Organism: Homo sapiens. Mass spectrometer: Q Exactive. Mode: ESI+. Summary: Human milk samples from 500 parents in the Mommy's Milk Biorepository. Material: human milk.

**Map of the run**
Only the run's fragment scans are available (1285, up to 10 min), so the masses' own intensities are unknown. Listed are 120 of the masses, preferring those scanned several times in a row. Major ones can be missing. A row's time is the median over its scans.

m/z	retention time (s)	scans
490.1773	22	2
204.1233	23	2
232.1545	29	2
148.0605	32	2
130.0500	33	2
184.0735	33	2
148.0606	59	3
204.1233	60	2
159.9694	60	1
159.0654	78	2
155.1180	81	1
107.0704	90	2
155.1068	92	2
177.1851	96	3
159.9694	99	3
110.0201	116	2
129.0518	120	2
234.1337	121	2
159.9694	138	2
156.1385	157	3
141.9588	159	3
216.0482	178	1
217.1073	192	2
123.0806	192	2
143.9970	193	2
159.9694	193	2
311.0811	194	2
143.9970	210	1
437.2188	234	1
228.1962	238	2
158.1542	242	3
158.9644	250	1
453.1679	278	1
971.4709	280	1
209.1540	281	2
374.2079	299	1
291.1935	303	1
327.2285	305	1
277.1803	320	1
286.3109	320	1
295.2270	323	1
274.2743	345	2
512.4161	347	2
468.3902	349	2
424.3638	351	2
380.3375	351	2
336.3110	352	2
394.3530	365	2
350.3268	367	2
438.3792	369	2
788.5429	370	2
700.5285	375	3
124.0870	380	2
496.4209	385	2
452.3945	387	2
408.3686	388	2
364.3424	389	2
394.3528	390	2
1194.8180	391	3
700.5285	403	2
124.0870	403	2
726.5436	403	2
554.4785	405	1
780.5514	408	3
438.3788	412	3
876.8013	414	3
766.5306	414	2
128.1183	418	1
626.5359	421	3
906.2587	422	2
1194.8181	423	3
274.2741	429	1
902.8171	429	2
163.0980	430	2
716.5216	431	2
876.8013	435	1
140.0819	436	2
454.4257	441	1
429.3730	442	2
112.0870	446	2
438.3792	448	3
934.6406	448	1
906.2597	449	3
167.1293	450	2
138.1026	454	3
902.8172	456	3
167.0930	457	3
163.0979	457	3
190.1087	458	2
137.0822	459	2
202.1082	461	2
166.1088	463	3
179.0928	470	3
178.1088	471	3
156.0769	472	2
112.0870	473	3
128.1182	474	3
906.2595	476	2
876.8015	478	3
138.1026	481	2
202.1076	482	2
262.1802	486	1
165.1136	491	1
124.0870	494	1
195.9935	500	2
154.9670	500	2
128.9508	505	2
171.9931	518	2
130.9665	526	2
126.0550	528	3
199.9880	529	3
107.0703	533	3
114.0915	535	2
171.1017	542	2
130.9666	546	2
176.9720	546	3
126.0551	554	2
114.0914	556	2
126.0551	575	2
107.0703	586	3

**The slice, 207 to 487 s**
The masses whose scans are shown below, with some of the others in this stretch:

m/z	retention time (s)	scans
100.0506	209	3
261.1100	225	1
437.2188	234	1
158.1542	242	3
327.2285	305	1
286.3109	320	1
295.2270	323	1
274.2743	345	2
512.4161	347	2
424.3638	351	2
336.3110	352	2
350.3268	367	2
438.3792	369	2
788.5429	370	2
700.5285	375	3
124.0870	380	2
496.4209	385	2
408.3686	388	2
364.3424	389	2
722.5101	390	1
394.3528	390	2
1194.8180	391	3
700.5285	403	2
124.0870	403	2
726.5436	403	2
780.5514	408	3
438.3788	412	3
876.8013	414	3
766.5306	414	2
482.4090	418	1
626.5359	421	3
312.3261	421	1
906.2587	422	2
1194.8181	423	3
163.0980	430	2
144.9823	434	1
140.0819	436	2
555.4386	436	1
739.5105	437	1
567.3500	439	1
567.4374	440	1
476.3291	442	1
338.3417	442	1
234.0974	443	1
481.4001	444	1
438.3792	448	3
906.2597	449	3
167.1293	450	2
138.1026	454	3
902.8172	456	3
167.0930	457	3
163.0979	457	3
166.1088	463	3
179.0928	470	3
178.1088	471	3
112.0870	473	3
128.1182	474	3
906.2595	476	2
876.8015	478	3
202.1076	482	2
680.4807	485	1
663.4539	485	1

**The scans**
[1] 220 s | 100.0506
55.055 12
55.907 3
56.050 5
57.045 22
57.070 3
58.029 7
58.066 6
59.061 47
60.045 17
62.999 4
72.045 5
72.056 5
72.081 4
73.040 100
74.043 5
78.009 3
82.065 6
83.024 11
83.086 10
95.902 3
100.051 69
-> Likely formula C3H5N3O ([M+H]+, ion C3H6N3O+). A better scan would help confirm this.
Annotated peaks:
100.051 = C3H6N3O+ precursor
83.024 = C3H3N2O+ (NH3 lost)
73.040 = C2H5N2O+ (HCN lost)
60.045 = C2H6NO+ (CN2 lost)
58.029 = C2H4NO+ (CH2N2 lost)
57.045 = C2H5N2+ (HNCO lost)
Chance of each structure for C3H5N3O [M+H]+:
cyanomethylurea, N#CCNC(N)=O (0.16)
5-amino-1H-imidazol-4-ol, Nc1[nH]cnc1O (0.06)
N=C1OC(=N)C1N (in silico) (0.06)
4-amino-1,3-dihydroimidazol-2-one, Nc1c[nH]c(=O)[nH]1 (0.05)
2,5-dihydro-1H-1,3,5-triazin-6-one, O=C1NC=NCN1 (0.04)
none of these (0.63)

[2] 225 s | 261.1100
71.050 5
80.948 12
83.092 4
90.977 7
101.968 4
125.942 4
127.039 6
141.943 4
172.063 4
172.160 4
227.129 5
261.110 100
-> The ion is C13H18NaO4+. Another ion of the same compound would help confirm this.

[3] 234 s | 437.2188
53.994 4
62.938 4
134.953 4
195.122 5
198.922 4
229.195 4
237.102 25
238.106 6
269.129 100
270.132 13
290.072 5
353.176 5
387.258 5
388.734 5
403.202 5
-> The ion is C24H29N4O4+.
Annotated peaks:
269.129 = C16H17N2O2+
237.102 = C15H13N2O+
229.195 = C17H25+

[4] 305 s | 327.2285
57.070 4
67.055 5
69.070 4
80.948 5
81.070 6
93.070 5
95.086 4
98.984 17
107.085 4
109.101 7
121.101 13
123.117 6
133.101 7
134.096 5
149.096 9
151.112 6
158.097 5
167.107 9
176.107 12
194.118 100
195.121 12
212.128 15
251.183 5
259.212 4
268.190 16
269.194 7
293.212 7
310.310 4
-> Tentative composition C17H31N2O4+.
Annotated peaks:
268.190 = C15H26NO3+ (C2H5NO lost)
212.128 = C11H18NO3+
194.118 = C11H16NO2+
176.107 = C11H14NO+
167.107 = C10H15O2+
158.097 = C11H12N+
151.112 = C10H15O+
149.096 = C10H13O+
134.096 = C9H12N+
133.101 = C10H13+
123.117 = C9H15+
121.101 = C9H13+
109.101 = C8H13+
107.085 = C8H11+
95.086 = C7H11+
93.070 = C7H9+
81.070 = C6H9+
69.070 = C5H9+
67.055 = C5H7+

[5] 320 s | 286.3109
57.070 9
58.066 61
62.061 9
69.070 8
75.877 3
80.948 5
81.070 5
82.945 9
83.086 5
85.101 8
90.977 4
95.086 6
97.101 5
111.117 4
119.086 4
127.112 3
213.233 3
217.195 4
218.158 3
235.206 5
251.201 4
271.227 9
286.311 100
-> Tentative composition C18H40NO+.
Annotated peaks:
286.311 = C18H40NO+ precursor
127.112 = C8H15O+
111.117 = C8H15+
97.101 = C7H13+
95.086 = C7H11+
85.101 = C6H13+
83.086 = C6H11+
81.070 = C6H9+
69.070 = C5H9+
62.061 = C2H8NO+
58.066 = C3H8N+
57.070 = C4H9+

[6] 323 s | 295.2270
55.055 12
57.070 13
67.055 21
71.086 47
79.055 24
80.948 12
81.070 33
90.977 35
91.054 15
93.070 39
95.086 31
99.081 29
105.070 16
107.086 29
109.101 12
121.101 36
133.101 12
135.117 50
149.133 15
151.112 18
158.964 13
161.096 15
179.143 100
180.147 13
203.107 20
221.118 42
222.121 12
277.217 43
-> Lipid FA 18:3;O (C18H30O3, [M+H]+), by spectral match.
Annotated peaks:
277.217 = C18H29O2+ (H2O lost)
179.143 = C12H19O+
151.112 = C10H15O+
149.133 = C11H17+
135.117 = C10H15+
133.101 = C10H13+
121.101 = C9H13+
109.101 = C8H13+
107.086 = C8H11+
105.070 = C8H9+
99.081 = C6H11O+
95.086 = C7H11+
93.070 = C7H9+
91.054 = C7H7+
81.070 = C6H9+
79.055 = C6H7+
71.086 = C5H11+
67.055 = C5H7+
55.055 = C4H7+

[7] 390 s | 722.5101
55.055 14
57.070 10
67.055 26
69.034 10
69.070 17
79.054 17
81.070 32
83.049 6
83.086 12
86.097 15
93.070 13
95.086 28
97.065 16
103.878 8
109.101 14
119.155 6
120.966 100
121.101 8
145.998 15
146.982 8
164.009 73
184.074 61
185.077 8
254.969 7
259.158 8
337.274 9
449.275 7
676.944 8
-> Tentative composition C39H74NNaO7P+.
Annotated peaks:
337.274 = C21H37O3+
164.009 = C2H8NNaO4P+
146.982 = C2H5NaO4P+
145.998 = C2H6NNaO3P+
121.101 = C9H13+
109.101 = C8H13+
97.065 = C6H9O+
95.086 = C7H11+
93.070 = C7H9+
86.097 = C5H12N+
83.086 = C6H11+
83.049 = C5H7O+
81.070 = C6H9+
79.054 = C6H7+
69.070 = C5H9+
69.034 = C4H5O+
67.055 = C5H7+
57.070 = C4H9+
55.055 = C4H7+

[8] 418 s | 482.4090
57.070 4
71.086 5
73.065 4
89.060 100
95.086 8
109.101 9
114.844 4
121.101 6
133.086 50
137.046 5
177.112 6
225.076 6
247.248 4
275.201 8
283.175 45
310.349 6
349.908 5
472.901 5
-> By mass alone: 133.086 C6H13O3+, 121.101 C9H13+, 109.101 C8H13+, 95.086 C7H11+, 89.060 C4H9O2+, 71.086 C5H11+.

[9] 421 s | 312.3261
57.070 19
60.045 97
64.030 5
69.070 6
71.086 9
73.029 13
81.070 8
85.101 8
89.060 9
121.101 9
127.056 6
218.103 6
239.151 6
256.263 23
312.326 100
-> Likely formula C20H41NO ([M+H]+, ion C20H42NO+).
Annotated peaks:
312.326 = C20H42NO+ precursor
256.263 = C16H34NO+ (C4H8 lost)
121.101 = C9H13+
85.101 = C6H13+
81.070 = C6H9+
71.086 = C5H11+
69.070 = C5H9+
60.045 = C2H6NO+
57.070 = C4H9+
Chance of each structure for C20H41NO [M+H]+:
N-octadecylacetamide, CCCCCCCCCCCCCCCCCCNC(C)=O (0.19)
N-octadecan-2-ylacetamide, CCCCCCCCCCCCCCCCC(C)NC(C)=O (0.04)
none of these (0.77)

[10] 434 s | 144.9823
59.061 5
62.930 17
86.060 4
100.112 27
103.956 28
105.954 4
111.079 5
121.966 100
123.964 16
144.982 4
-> Reads as inorganic or metal-containing ion.

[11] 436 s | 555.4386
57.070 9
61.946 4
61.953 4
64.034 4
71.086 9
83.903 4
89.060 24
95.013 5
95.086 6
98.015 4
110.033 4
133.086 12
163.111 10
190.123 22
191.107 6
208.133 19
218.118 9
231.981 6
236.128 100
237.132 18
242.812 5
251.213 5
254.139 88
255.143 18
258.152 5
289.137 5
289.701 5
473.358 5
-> By mass alone: 163.111 C11H15O+, 133.086 C6H13O3+, 95.086 C7H11+, 89.060 C4H9O2+, 71.086 C5H11+, 57.070 C4H9+.

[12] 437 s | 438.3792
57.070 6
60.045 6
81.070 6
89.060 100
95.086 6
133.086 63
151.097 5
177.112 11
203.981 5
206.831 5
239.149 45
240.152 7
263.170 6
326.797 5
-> Likely formula C23H48O6 ([M+NH4]+, ion C23H52NO6+).
Annotated peaks:
239.149 = C10H23O6+
151.097 = C6H15O4+
95.086 = C7H11+
81.070 = C6H9+
57.070 = C4H9+
Chance of each structure for C23H48O6 [M+NH4]+:
2-[2-[2-[2-(2-tridecoxyethoxy)ethoxy]ethoxy]ethoxy]ethanol, CCCCCCCCCCCCCOCCOCCOCCOCCOCCO (0.13)
CCCCCCCCCCCC(C)OCCOCCOCCOCCOCCO (in silico) (0.08)
CCCCCCCC(CCCCC)OCCOCCOCCOCCOCCO (0.03)
none of these (0.76)

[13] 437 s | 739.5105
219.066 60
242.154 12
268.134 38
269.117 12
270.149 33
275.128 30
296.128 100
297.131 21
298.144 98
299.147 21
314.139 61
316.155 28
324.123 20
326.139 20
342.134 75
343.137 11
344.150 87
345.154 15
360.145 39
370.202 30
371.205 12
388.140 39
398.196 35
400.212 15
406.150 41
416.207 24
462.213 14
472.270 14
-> Formula candidates: C40H71N2O10+, score 0.52. If C40H71N2O10+: fragments: 406.150 C20H24NO8+, 400.212 C23H30NO5+, 398.196 C23H28NO5+, 388.140 C20H22NO7+, 370.202 C22H28NO4+, 360.145 C19H22NO6+, 344.150 C19H22NO5+, 342.134 C19H20NO5+, 326.139 C19H20NO4+, 324.123 C19H18NO4+, 316.155 C18H22NO4+, 314.139 C18H20NO4+, 298.144 C18H20NO3+, 296.128 C18H18NO3+, 275.128 C16H19O4+, 270.149 C17H20NO2+, 269.117 C17H17O3+, 268.134 C17H18NO2+, 242.154 C16H20NO+, 219.066 C12H11O4+.

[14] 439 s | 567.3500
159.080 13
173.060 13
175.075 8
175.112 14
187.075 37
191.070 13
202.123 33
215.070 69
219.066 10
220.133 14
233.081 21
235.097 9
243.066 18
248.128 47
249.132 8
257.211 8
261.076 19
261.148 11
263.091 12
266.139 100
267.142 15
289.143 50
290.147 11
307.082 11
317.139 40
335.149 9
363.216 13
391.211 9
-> Formula only (level 4): C23H50F3N4O6P, [M+H]+.
Annotated peaks:
391.211 = C13H33FN4O6P+
363.216 = C12H33FN4O5P+
335.149 = C9H25FN4O6P+
317.139 = C9H23FN4O5P+
257.211 = C15H29O3+
248.128 = C14H18NO3+
220.133 = C13H18NO2+
202.123 = C13H16NO+

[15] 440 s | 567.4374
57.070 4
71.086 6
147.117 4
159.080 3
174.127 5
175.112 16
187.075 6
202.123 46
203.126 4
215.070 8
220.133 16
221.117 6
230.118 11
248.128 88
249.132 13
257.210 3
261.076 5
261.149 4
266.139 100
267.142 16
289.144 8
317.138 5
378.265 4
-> Tentative composition C32H59N2O6+.
Annotated peaks:
378.265 = C22H36NO4+
289.144 = C17H21O4+
266.139 = C14H20NO4+
261.076 = C14H13O5+
248.128 = C14H18NO3+
230.118 = C14H16NO2+
221.117 = C13H17O3+
220.133 = C13H18NO2+
215.070 = C13H11O3+
202.123 = C13H16NO+
187.075 = C12H11O2+
175.112 = C12H15O+
174.127 = C12H16N+
147.117 = C11H15+
71.086 = C5H11+

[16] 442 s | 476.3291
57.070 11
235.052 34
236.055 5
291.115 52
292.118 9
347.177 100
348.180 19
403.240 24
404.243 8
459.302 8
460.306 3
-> Tentatively bis(2,4-ditert-butylphenyl) hydrogen phosphite, CC(C)(C)c1ccc(OP(O)Oc2ccc(C(C)(C)C)cc2C(C)(C)C)c(C(C)(C)C)c1 (C28H43O3P, [M+NH4]+). Class: Benzene and substituted derivatives.
Annotated peaks:
459.302 = C28H44O3P+ (NH3 lost)
403.240 = C24H36O3P+ (C4H11N lost)
347.177 = C20H28O3P+
291.115 = C16H20O3P+
235.052 = C12H12O3P+
57.070 = C4H9+
Chance of each structure for C28H43O3P [M+NH4]+:
bis(2,4-ditert-butylphenyl) hydrogen phosphite, CC(C)(C)c1ccc(OP(O)Oc2ccc(C(C)(C)C)cc2C(C)(C)C)c(C(C)(C)C)c1 (0.59)
none of these (0.41)

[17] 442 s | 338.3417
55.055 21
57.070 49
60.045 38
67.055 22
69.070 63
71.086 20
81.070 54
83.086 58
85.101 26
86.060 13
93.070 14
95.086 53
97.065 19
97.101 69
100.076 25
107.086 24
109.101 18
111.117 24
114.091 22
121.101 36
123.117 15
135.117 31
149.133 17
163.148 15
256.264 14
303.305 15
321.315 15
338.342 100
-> C22H43NO, seen as [M+H]+: FA 22:1 amide.
Annotated peaks:
338.342 = C22H44NO+ precursor
163.148 = C12H19+
149.133 = C11H17+
135.117 = C10H15+
123.117 = C9H15+
121.101 = C9H13+
114.091 = C6H12NO+
111.117 = C8H15+
109.101 = C8H13+
107.086 = C8H11+
100.076 = C5H10NO+
97.101 = C7H13+
97.065 = C6H9O+
95.086 = C7H11+
93.070 = C7H9+
86.060 = C4H8NO+
85.101 = C6H13+
83.086 = C6H11+
81.070 = C6H9+
71.086 = C5H11+
69.070 = C5H9+
67.055 = C5H7+
60.045 = C2H6NO+
57.070 = C4H9+
55.055 = C4H7+

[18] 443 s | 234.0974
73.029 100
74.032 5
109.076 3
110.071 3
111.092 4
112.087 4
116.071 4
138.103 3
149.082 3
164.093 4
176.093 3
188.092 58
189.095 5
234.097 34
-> Likely formula C9H15NO6 ([M+H]+, ion C9H16NO6+). A better scan would help confirm this.
Annotated peaks:
234.097 = C9H16NO6+ precursor
188.092 = C8H14NO4+ (CH2O2 lost)
73.029 = C3H5O2+
Chance of each structure for C9H15NO6 [M+H]+:
2-[bis(2-formyloxyethyl)amino]ethyl formate, O=COCCN(CCOC=O)CCOC=O (0.41)
3-[bis(2-formyloxyethyl)amino]propanoic acid, O=COCCN(CCOC=O)CCC(=O)O (0.04)
none of these (0.55)

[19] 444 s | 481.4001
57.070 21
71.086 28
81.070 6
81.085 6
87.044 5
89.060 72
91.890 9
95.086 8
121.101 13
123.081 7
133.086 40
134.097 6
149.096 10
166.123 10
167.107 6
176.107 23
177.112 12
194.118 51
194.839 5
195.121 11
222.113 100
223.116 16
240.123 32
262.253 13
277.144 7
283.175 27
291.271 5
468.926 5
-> Likely formula C28H49NO4 ([M+NH4]+, ion C28H53N2O4+).
Annotated peaks:
262.253 = C18H32N+
240.123 = C12H18NO4+
222.113 = C12H16NO3+
194.118 = C11H16NO2+
176.107 = C11H14NO+
167.107 = C10H15O2+
166.123 = C10H16NO+
149.096 = C10H13O+
134.097 = C9H12N+
123.081 = C8H11O+
121.101 = C9H13+
95.086 = C7H11+
87.044 = C4H7O2+
81.070 = C6H9+
71.086 = C5H11+
57.070 = C4H9+

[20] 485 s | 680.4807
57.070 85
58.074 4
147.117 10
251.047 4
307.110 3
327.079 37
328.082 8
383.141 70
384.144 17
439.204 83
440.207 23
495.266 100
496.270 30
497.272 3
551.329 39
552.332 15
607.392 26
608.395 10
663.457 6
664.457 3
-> Tentatively Tris(2,4-di-tert-butylphenyl)phosphate, CC(C)(C)c1ccc(OP(=O)(Oc2ccc(C(C)(C)C)cc2C(C)(C)C)Oc2ccc(C(C)(C)C)cc2C(C)(C)C)c(C(C)(C)C)c1 (C42H63O4P, [M+NH4]+). Class: Organic phosphoric acids and derivatives.
Annotated peaks:
607.392 = C38H56O4P+ (C4H11N lost)
551.329 = C34H48O4P+
495.266 = C30H40O4P+
439.204 = C26H32O4P+
383.141 = C22H24O4P+
327.079 = C18H16O4P+
251.047 = C12H12O4P+
147.117 = C11H15+
57.070 = C4H9+
Chance of each structure for C42H63O4P [M+NH4]+:
Tris(2,4-di-tert-butylphenyl)phosphate, CC(C)(C)c1ccc(OP(=O)(Oc2ccc(C(C)(C)C)cc2C(C)(C)C)Oc2ccc(C(C)(C)C)cc2C(C)(C)C)c(C(C)(C)C)c1 (0.55)
none of these (0.45)

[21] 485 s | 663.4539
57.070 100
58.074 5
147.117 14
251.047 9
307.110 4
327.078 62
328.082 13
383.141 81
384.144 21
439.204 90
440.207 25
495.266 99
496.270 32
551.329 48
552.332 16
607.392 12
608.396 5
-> Comes out with scan 20, and the two masses fit one molecule, C42H63O4P, as [M+NH4]+ there and [M+H]+ here. So this ion is probably C42H64O4P+.
Annotated peaks:
607.392 = C38H56O4P+ (C4H8 lost)
551.329 = C34H48O4P+
495.266 = C30H40O4P+
439.204 = C26H32O4P+
383.141 = C22H24O4P+
327.078 = C18H16O4P+
251.047 = C12H12O4P+
147.117 = C11H15+
57.070 = C4H9+

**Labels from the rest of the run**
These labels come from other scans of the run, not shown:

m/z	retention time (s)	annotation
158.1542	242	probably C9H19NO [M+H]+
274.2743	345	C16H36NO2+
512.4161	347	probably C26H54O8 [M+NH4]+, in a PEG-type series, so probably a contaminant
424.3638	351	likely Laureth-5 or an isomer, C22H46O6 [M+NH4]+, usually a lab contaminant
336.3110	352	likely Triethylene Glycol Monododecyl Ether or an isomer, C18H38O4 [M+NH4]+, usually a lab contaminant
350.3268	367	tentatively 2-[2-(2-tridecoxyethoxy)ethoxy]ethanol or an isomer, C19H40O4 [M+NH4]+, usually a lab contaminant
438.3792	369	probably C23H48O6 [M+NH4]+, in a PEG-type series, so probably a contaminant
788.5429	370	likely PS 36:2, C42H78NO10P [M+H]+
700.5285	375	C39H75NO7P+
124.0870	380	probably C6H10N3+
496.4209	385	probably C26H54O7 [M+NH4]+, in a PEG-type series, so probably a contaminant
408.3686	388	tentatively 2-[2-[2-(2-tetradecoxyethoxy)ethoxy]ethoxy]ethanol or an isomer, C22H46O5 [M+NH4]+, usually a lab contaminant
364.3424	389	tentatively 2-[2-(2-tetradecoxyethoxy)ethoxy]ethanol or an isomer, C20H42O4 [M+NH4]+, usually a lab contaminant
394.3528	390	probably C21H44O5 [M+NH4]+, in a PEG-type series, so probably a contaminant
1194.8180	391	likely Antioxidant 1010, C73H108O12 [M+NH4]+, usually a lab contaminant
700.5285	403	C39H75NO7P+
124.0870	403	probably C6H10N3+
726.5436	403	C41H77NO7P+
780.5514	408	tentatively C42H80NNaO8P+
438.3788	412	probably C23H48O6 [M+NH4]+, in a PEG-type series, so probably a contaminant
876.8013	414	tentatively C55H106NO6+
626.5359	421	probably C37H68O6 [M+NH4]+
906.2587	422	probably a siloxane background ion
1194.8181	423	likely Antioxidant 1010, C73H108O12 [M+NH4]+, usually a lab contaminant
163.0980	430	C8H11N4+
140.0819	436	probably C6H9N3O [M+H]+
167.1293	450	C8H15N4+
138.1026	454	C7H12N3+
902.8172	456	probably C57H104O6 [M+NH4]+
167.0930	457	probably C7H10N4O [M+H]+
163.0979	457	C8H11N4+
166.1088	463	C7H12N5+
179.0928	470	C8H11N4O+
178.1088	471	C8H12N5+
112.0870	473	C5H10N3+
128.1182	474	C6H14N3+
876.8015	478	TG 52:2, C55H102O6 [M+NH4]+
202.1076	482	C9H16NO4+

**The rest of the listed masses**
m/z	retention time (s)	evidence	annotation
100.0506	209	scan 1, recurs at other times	probably C3H5N3O [M+H]+ (perhaps background, or a peak's tail)
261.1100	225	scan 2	probably C13H18NaO4+
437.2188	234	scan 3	C24H29N4O4+
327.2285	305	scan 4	tentatively C17H31N2O4+
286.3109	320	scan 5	tentatively C18H40NO+
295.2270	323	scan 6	putatively FA 18:3;O, C18H30O3 [M+H]+
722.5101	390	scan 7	tentatively C39H74NNaO7P+
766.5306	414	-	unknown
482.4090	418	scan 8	unknown
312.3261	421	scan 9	probably C20H41NO [M+H]+
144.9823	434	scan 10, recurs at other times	probably an inorganic or metal-containing ion (perhaps background, or a peak's tail)
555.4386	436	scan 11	unknown
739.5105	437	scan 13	unknown
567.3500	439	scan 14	probably C23H50F3N4O6P [M+H]+
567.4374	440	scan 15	tentatively C32H59N2O6+
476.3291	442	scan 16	tentatively bis(2,4-ditert-butylphenyl) hydrogen phosphite, C28H43O3P [M+NH4]+, usually a lab contaminant
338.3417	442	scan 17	putatively FA 22:1 amide, C22H43NO [M+H]+, usually a lab contaminant
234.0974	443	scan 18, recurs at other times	probably C9H15NO6 [M+H]+ (perhaps background, or a peak's tail)
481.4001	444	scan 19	probably C28H49NO4 [M+NH4]+
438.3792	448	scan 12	probably C23H48O6 [M+NH4]+, in a PEG-type series, so probably a contaminant
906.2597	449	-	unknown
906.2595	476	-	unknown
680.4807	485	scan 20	tentatively Tris(2,4-di-tert-butylphenyl)phosphate, C42H63O4P [M+NH4]+, usually a lab contaminant
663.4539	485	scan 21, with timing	probably [M+H]+ of the molecule that gives 680.4807 (tentatively Tris(2,4-di-tert-butylphenyl)phosphate), usually a lab contaminant

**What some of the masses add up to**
- At 485 s, 2 masses probably come from one molecule, tentatively Tris(2,4-di-tert-butylphenyl)phosphate (C42H63O4P), usually a lab contaminant: 680.4807 [M+NH4]+ and 663.4539 [M+H]+.